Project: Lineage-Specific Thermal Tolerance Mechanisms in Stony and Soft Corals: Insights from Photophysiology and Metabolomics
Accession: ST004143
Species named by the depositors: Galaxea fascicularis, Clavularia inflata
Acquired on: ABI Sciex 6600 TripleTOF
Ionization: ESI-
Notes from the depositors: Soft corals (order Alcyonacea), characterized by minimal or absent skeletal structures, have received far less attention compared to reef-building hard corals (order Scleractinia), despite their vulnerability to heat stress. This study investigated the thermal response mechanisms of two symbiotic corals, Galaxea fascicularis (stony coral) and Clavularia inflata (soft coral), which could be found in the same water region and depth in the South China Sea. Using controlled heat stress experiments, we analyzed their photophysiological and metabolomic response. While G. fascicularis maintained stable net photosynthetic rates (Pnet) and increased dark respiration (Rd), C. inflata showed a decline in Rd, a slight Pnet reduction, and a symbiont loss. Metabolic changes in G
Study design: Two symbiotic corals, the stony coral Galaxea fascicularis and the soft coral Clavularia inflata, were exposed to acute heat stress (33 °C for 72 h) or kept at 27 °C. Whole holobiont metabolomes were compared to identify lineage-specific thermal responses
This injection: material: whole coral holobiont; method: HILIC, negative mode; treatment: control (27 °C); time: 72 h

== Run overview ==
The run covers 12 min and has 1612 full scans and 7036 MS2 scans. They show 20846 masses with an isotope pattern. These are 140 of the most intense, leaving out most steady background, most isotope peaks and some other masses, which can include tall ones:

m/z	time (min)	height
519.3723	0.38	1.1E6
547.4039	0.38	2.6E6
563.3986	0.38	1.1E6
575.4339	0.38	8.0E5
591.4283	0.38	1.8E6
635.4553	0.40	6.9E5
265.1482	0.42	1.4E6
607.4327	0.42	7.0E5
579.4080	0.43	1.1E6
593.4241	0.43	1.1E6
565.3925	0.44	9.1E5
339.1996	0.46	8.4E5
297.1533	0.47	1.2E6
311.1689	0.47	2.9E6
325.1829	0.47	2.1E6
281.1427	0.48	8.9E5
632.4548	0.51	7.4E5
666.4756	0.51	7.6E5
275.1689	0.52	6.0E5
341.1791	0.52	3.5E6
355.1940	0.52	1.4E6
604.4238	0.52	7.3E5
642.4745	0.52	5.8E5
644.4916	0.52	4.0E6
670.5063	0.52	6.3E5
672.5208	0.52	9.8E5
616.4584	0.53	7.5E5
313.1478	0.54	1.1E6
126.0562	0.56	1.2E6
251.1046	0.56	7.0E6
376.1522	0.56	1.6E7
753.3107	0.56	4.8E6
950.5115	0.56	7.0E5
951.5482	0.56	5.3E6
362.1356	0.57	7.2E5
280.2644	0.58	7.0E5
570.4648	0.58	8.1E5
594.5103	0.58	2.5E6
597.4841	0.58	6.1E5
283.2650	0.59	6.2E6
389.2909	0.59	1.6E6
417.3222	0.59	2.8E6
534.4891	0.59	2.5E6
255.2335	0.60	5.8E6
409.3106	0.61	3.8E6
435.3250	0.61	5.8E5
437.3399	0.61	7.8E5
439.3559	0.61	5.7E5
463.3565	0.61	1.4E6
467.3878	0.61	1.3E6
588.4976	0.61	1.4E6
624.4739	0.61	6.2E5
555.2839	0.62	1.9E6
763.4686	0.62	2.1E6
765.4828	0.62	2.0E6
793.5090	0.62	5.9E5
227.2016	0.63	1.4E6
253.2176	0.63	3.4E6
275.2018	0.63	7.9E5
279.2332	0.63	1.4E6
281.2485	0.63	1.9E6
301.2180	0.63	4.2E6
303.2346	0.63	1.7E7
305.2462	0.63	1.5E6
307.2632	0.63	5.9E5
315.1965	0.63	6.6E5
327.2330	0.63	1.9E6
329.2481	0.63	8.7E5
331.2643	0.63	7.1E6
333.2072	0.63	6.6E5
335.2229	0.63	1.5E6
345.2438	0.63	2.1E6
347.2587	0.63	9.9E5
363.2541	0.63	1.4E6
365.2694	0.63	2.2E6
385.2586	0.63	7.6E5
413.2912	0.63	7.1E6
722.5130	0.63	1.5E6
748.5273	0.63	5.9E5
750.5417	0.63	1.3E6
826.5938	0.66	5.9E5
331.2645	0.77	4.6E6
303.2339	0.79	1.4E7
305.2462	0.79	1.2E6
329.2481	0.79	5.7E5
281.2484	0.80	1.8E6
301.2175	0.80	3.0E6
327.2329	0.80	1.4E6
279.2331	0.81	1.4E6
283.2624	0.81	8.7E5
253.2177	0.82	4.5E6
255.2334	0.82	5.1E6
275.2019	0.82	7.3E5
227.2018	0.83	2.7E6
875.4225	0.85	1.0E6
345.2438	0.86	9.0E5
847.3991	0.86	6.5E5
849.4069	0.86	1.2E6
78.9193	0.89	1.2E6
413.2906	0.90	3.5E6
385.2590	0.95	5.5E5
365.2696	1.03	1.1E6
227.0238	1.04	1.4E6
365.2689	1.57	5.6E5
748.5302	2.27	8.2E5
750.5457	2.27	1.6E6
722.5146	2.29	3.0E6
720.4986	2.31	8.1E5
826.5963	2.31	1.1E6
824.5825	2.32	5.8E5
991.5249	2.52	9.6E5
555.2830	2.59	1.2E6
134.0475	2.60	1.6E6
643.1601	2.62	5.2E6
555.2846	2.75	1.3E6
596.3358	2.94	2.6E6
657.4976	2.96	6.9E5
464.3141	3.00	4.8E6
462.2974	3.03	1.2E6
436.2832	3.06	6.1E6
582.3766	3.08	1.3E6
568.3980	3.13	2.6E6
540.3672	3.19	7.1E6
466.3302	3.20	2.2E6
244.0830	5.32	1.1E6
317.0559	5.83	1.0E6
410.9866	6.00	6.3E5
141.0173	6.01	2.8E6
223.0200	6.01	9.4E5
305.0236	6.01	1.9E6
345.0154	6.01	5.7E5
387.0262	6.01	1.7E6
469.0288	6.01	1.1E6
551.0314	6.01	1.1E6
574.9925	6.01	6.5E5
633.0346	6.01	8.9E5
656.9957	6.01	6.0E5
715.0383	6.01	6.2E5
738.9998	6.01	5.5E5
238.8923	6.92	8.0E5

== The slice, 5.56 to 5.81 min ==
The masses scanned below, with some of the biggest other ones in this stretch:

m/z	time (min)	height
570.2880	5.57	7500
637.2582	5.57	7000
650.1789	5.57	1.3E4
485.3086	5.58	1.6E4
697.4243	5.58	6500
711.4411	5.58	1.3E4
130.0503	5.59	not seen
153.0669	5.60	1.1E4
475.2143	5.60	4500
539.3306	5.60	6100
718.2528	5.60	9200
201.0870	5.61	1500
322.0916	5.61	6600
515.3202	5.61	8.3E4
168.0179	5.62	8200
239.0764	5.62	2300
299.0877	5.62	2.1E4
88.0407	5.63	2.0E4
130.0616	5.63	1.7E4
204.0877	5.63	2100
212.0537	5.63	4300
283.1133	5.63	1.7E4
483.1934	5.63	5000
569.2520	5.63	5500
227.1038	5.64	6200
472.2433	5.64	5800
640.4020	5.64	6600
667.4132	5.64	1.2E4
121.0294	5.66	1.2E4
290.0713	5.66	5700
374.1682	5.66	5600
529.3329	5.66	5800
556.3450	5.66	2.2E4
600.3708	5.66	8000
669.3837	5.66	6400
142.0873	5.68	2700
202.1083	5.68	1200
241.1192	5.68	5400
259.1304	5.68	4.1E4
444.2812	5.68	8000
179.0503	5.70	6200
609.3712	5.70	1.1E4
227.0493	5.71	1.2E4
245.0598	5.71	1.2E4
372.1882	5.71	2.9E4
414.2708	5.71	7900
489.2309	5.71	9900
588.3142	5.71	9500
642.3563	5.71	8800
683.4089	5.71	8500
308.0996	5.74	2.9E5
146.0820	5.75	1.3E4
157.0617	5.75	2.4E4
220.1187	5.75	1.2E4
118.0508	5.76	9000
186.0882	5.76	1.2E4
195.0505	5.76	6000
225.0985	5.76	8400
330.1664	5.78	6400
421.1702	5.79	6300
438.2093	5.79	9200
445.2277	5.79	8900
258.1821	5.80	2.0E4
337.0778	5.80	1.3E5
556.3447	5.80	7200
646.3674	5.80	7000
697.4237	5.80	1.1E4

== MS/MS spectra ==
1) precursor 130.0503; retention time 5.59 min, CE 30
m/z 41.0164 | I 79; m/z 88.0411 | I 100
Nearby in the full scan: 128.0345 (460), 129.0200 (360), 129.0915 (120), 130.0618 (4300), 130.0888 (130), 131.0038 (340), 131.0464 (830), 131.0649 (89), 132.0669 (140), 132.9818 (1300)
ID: Ion formula probably C5H8NO3-. A better scan would help confirm this. Confidence 0.70.
Fragment ions:
88.0411: C3H6NO2- (loss of C2H2O)
Possible structures for C5H9NO3 [M-H]- (probability):
N-acetylalanine, CC(=O)NC(C)C(=O)O (0.24)
2-(1-hydroxyethenylamino)propanoic acid, C=C(O)NC(C)C(=O)O (0.12)
N-Acetyl-beta-alanine, CC(=O)NCCC(=O)O (0.11)
none of these (0.53)

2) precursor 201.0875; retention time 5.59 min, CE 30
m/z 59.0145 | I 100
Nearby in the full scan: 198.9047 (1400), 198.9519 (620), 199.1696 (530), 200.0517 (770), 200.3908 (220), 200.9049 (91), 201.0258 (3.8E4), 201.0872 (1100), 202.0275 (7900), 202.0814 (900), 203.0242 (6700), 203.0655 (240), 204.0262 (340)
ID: C8H13N2O4-; most likely C8H14N2O4 as [M-H]-. No structure assigned. Confidence 0.79. The spectrum may be mixed.
Fragment ions:
59.0145: C2H3O2-

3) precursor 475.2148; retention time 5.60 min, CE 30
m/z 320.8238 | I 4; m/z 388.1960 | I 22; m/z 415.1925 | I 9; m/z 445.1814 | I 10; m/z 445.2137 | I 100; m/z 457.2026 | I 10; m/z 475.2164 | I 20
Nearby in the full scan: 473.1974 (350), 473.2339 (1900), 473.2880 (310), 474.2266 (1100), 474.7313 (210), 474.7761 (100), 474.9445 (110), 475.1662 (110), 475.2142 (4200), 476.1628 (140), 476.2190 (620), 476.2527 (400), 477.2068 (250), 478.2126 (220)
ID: Ranked ion formulas (unconfirmed): C30H27N4O2-, score 0.10.

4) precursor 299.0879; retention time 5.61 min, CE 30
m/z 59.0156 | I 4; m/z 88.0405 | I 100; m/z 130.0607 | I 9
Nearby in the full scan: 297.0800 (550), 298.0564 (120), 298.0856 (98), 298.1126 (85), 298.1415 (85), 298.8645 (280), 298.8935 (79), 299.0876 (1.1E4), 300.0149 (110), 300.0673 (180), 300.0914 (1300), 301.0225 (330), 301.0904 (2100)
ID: Small ions: 88.0405 C3H6NO2-. Ranked ion formulas (unconfirmed): C12H15N2O7-, score 0.64. The first would be C12H16N2O7 as [M-H]-.

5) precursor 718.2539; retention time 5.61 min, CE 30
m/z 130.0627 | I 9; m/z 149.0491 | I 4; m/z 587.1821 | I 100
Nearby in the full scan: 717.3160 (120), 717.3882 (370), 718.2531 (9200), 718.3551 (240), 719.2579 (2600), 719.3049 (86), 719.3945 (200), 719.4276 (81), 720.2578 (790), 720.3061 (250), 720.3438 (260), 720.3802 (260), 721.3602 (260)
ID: No annotation.

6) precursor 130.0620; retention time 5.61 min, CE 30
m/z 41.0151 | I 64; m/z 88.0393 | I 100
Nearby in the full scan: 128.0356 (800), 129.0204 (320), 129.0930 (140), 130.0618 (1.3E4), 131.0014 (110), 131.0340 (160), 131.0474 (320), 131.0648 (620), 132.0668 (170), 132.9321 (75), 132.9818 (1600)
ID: Ion formula C4H8N3O2-; adduct and structure open. A better scan would help confirm this.

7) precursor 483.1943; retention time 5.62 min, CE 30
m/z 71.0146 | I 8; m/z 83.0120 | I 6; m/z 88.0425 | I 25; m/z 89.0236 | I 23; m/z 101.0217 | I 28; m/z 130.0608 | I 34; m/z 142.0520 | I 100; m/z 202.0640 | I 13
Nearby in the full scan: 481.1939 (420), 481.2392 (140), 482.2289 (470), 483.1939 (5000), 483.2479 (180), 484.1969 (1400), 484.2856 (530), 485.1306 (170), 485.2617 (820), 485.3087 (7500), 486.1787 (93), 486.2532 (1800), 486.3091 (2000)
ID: Small ions: 89.0236 C3H5O3-, 71.0146 C3H3O2-.

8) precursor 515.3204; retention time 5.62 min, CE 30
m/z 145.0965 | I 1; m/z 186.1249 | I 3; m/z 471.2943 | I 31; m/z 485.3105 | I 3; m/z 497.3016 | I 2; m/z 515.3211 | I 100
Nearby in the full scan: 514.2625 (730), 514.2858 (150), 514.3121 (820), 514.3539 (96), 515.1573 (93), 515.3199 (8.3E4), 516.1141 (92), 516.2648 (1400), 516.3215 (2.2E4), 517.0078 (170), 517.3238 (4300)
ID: Ion formula probably C23H43N6O7-. Confidence 0.61.
Fragment ions:
186.1249: C8H16N3O2-
471.2943: C21H39N6O6- (loss of C2H4O)
485.3105: C22H41N6O6- (loss of CH2O)
515.3211: C23H43N6O7- precursor

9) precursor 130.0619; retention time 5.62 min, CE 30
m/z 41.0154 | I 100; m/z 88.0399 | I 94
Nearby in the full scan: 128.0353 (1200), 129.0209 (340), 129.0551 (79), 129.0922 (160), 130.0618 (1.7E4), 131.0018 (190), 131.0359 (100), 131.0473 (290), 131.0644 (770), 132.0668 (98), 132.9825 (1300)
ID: Ion formula C4H8N3O2-; adduct and structure open. Confidence 0.98. Class: Carboxylic acids and derivatives.
Fragment ions:
88.0399: C3H6NO2- (loss of CH2N2)

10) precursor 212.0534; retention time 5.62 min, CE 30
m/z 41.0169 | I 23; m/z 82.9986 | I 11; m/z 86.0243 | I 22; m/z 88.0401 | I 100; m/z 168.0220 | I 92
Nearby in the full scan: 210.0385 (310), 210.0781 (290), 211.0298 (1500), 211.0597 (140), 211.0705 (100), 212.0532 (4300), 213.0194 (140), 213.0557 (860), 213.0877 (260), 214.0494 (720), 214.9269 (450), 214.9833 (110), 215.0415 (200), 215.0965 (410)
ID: Small ions: 88.0401 C3H6NO2-, 86.0243 C3H4NO2-.

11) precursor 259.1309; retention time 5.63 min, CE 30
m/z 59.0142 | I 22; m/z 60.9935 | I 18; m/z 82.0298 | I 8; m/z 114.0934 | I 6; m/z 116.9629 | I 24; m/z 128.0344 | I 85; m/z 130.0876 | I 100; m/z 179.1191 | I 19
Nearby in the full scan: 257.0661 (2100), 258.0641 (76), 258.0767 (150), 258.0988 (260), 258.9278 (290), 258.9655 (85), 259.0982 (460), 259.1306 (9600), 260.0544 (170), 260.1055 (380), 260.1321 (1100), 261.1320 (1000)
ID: Ion formula C11H19N2O5-; adduct and structure open. Confidence 1.00. Class: Carboxylic acids and derivatives.
Fragment ions:
59.0142: C2H3O2-
60.9935: CHO3-
82.0298: C4H4NO-
128.0344: C5H6NO3-
130.0876: C6H12NO2-
179.1191: C10H15N2O- (loss of CH4O4)

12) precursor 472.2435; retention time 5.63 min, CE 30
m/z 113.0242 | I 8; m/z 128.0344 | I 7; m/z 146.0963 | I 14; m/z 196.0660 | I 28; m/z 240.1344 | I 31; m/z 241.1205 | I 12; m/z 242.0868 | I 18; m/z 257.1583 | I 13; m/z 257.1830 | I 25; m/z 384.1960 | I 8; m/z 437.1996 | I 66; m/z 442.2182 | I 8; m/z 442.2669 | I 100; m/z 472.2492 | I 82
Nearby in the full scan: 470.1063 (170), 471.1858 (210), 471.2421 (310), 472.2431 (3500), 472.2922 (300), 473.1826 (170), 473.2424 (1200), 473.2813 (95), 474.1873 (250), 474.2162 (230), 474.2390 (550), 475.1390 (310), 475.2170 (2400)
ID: Small ions: 128.0344 C5H6NO3-, 113.0242 C5H5O3-.

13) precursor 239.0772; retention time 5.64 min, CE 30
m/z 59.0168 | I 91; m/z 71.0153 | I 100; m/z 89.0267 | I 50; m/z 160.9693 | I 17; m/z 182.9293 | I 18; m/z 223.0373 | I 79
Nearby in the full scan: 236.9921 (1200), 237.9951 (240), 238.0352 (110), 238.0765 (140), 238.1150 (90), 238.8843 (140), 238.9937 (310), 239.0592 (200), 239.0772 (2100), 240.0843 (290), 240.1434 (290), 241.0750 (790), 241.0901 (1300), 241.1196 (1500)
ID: Ion formula probably C8H15O8-. Some main peaks are unassigned, so the spectrum may be mixed.

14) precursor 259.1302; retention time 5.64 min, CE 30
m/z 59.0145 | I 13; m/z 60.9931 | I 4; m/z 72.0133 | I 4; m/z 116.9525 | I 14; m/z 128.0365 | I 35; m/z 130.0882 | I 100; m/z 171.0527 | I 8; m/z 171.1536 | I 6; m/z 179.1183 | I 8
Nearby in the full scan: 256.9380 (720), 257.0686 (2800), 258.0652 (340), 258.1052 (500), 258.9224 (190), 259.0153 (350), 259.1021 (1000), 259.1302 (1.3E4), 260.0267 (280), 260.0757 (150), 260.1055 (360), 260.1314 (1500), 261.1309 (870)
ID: Ion formula C11H19N2O5-; adduct and structure open. Confidence 0.98. Class: Carboxylic acids and derivatives. A better scan would help confirm this.
Fragment ions:
59.0145: C2H3O2-
60.9931: CHO3-
130.0882: C6H12NO2-
179.1183: C10H15N2O- (loss of CH4O4)

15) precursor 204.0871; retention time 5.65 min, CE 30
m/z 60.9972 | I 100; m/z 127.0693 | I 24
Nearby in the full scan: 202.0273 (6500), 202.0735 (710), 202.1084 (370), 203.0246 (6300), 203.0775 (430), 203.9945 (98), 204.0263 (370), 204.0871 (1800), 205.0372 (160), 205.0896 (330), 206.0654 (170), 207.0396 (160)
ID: Ion formula probably C8H14NO5-. A better scan would help confirm this. Some main peaks are unassigned, so the spectrum may be mixed.

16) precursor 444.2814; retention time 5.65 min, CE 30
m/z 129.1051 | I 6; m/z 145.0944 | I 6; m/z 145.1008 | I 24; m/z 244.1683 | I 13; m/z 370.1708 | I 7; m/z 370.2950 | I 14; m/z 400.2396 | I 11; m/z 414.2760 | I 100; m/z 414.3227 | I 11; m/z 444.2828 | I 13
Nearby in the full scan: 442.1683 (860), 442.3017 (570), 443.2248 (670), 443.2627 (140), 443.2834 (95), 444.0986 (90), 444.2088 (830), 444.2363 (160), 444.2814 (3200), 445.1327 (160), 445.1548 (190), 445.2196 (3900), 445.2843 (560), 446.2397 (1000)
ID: Ion formula probably C20H38N5O6-. A better scan would help confirm this.

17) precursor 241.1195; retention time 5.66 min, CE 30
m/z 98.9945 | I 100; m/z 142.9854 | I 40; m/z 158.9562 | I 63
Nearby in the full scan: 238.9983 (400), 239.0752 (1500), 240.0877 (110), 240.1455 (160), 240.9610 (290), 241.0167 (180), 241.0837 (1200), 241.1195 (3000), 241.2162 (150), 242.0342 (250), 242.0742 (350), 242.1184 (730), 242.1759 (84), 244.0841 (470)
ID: Ion formula C11H17N2O4-; adduct and structure open. This ion alone may not settle the call. Some main peaks are unassigned, so the spectrum may be mixed.

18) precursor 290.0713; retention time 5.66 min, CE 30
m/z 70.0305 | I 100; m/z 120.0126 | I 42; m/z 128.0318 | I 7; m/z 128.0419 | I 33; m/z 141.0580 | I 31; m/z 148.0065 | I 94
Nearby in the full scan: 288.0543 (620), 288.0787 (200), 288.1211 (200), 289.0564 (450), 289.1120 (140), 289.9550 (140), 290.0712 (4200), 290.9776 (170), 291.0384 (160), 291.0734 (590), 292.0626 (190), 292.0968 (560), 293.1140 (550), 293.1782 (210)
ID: Small ions: 70.0305 C3H4NO-.

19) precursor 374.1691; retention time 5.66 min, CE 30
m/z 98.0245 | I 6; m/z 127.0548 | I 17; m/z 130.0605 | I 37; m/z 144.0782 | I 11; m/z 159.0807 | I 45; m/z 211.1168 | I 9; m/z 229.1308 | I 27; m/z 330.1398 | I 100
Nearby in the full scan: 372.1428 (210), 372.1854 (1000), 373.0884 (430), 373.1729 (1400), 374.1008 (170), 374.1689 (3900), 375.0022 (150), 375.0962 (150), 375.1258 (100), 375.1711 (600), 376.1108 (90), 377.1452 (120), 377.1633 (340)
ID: Small ions: 127.0548 C10H7-, 98.0245 C4H4NO2-.

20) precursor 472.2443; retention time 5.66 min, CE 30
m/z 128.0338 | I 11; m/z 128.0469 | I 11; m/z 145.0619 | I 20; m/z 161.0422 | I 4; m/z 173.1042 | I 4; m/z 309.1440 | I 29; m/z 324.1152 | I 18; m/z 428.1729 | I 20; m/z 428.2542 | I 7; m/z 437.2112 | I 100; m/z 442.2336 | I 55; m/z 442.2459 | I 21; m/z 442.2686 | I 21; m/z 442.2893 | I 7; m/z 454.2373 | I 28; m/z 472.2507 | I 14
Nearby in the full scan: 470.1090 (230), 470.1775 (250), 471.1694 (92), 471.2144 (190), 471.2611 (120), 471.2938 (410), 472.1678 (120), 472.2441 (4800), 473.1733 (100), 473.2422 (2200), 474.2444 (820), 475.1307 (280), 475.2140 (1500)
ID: Mass differences fit CH2O to 442.2336. Small ions: 145.0619 C5H9N2O3-.

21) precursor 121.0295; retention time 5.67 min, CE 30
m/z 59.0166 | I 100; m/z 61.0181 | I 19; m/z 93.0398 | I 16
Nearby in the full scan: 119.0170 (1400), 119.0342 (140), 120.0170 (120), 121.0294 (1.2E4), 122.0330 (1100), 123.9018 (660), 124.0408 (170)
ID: Ion formula probably C7H5O2-. A better scan would help confirm this. Some main peaks are unassigned, so the spectrum may be mixed.

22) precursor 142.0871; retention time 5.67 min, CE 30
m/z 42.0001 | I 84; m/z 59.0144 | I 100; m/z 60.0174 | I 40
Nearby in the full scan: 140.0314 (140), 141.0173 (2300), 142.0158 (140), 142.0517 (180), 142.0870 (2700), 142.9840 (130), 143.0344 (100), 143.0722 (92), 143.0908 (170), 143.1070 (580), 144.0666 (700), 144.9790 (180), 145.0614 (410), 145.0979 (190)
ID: Ion formula C7H12NO2-; adduct and structure open. A better scan would help confirm this. Some main peaks are unassigned, so the spectrum may be mixed.

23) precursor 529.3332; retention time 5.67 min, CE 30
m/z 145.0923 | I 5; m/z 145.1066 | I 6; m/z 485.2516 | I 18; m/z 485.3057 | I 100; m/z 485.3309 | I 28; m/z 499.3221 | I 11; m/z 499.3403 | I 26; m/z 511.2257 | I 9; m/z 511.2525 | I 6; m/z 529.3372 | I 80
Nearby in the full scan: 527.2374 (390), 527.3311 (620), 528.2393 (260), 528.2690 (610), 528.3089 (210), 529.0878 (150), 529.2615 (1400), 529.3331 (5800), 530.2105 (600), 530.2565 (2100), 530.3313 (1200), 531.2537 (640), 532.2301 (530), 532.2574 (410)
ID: Mass differences fit CH2O to 499.3221. Ranked ion formulas (unconfirmed): C23H49N2O11-, score 0.12.

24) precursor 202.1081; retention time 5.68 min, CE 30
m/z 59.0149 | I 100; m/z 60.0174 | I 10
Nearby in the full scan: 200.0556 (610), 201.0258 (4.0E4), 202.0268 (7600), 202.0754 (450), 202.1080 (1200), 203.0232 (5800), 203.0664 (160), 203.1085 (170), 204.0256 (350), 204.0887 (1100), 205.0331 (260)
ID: Ion formula probably C9H16NO4-. This ion alone may not settle the call. The spectrum may be mixed.

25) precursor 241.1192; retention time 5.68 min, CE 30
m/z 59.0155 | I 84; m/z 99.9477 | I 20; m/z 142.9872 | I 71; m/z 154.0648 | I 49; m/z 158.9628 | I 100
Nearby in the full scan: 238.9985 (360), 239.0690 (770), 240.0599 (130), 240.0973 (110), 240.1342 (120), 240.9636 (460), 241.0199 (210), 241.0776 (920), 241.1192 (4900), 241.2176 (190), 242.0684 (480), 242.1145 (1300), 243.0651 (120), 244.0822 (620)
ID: Ion formula C11H17N2O4-; adduct and structure open. This ion alone may not settle the call. Some main peaks are unassigned, so the spectrum may be mixed.

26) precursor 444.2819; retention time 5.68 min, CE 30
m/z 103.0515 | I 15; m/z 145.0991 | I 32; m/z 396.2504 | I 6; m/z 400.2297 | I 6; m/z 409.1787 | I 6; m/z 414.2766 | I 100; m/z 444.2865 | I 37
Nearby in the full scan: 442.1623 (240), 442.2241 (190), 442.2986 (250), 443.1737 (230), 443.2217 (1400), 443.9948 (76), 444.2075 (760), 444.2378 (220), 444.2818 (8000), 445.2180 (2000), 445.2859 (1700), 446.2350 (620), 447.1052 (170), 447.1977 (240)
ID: Ion formula probably C20H38N5O6-. A better scan would help confirm this.

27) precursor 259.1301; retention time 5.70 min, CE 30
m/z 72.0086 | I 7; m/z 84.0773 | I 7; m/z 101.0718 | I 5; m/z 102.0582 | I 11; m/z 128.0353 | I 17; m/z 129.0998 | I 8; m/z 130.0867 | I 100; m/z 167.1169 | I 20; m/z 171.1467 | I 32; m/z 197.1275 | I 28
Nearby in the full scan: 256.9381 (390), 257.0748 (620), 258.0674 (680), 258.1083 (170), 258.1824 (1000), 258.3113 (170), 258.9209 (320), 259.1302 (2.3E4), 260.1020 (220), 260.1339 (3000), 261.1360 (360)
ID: C11H19N2O5-; most likely C11H20N2O5 as [M-H]-. No structure assigned. Confidence 0.93. Class: Carboxylic acids and derivatives. A better scan would help confirm this.
Fragment ions:
72.0086: C2H2NO2-
101.0718: C4H9N2O-
128.0353: C5H6NO3-
130.0867: C6H12NO2-
Possible structures for C11H20N2O5 [M-H]- (probability):
Glu-Leu, CC(C)CC(NC(=O)C(N)CCC(=O)O)C(=O)O (0.20)
glutamylisoleucine, CCC(C)C(NC(=O)C(N)CCC(=O)O)C(=O)O (0.10)
none of these (0.70)

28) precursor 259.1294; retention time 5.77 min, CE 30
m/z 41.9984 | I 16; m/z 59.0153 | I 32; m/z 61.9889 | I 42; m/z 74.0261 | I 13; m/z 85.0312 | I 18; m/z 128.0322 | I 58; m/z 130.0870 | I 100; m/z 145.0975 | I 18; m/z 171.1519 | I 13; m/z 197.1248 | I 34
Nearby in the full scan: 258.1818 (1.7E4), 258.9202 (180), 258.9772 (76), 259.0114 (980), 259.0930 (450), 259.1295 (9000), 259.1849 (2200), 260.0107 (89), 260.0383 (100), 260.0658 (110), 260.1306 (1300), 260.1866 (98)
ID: Ion formula C11H19N2O5-; adduct and structure open. Confidence 1.00. Class: Carboxylic acids and derivatives.
Fragment ions:
41.9984: CNO-
130.0870: C6H12NO2-
145.0975: C6H13N2O2-

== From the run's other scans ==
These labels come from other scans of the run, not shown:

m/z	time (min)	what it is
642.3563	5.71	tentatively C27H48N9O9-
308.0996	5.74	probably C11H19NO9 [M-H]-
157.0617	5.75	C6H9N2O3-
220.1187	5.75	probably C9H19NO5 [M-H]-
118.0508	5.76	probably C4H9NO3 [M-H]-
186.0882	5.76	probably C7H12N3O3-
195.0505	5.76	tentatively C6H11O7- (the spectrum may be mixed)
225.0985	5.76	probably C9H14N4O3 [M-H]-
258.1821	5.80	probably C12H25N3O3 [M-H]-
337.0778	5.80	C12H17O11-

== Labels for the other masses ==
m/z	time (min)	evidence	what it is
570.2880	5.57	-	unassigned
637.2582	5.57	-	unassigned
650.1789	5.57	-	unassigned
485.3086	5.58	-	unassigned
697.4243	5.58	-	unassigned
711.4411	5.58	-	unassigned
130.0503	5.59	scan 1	tentatively C5H8NO3- (not in the survey scan, so doubtful)
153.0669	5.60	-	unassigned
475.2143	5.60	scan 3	unassigned
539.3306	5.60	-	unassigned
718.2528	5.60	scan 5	unassigned
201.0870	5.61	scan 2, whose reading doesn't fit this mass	unassigned
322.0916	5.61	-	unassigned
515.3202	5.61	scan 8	tentatively C23H43N6O7-
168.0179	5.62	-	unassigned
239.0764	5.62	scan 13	tentatively C8H15O8- (the spectrum may be mixed)
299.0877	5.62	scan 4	unassigned
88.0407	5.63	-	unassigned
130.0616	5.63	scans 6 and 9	probably C4H8N3O2-
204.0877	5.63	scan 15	tentatively C8H14NO5- (the spectrum may be mixed)
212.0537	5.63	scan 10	unassigned
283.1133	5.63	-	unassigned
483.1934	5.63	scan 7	unassigned
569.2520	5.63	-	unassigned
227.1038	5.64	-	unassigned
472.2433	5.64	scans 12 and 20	unassigned
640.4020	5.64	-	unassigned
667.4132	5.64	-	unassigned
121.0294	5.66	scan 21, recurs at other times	tentatively C7H5O2- (the spectrum may be mixed) (perhaps background, or a peak's tail)
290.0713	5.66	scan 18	unassigned
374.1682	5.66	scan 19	unassigned
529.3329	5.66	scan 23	unassigned
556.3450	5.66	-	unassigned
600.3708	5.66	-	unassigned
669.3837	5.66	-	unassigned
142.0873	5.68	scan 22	probably C7H12NO2- (the spectrum may be mixed)
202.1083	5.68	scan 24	tentatively C9H16NO4- (the spectrum may be mixed)
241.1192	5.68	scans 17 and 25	probably C11H17N2O4- (the spectrum may be mixed)
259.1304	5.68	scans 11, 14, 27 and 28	probably C11H20N2O5 [M-H]-
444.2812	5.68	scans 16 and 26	tentatively C20H38N5O6-
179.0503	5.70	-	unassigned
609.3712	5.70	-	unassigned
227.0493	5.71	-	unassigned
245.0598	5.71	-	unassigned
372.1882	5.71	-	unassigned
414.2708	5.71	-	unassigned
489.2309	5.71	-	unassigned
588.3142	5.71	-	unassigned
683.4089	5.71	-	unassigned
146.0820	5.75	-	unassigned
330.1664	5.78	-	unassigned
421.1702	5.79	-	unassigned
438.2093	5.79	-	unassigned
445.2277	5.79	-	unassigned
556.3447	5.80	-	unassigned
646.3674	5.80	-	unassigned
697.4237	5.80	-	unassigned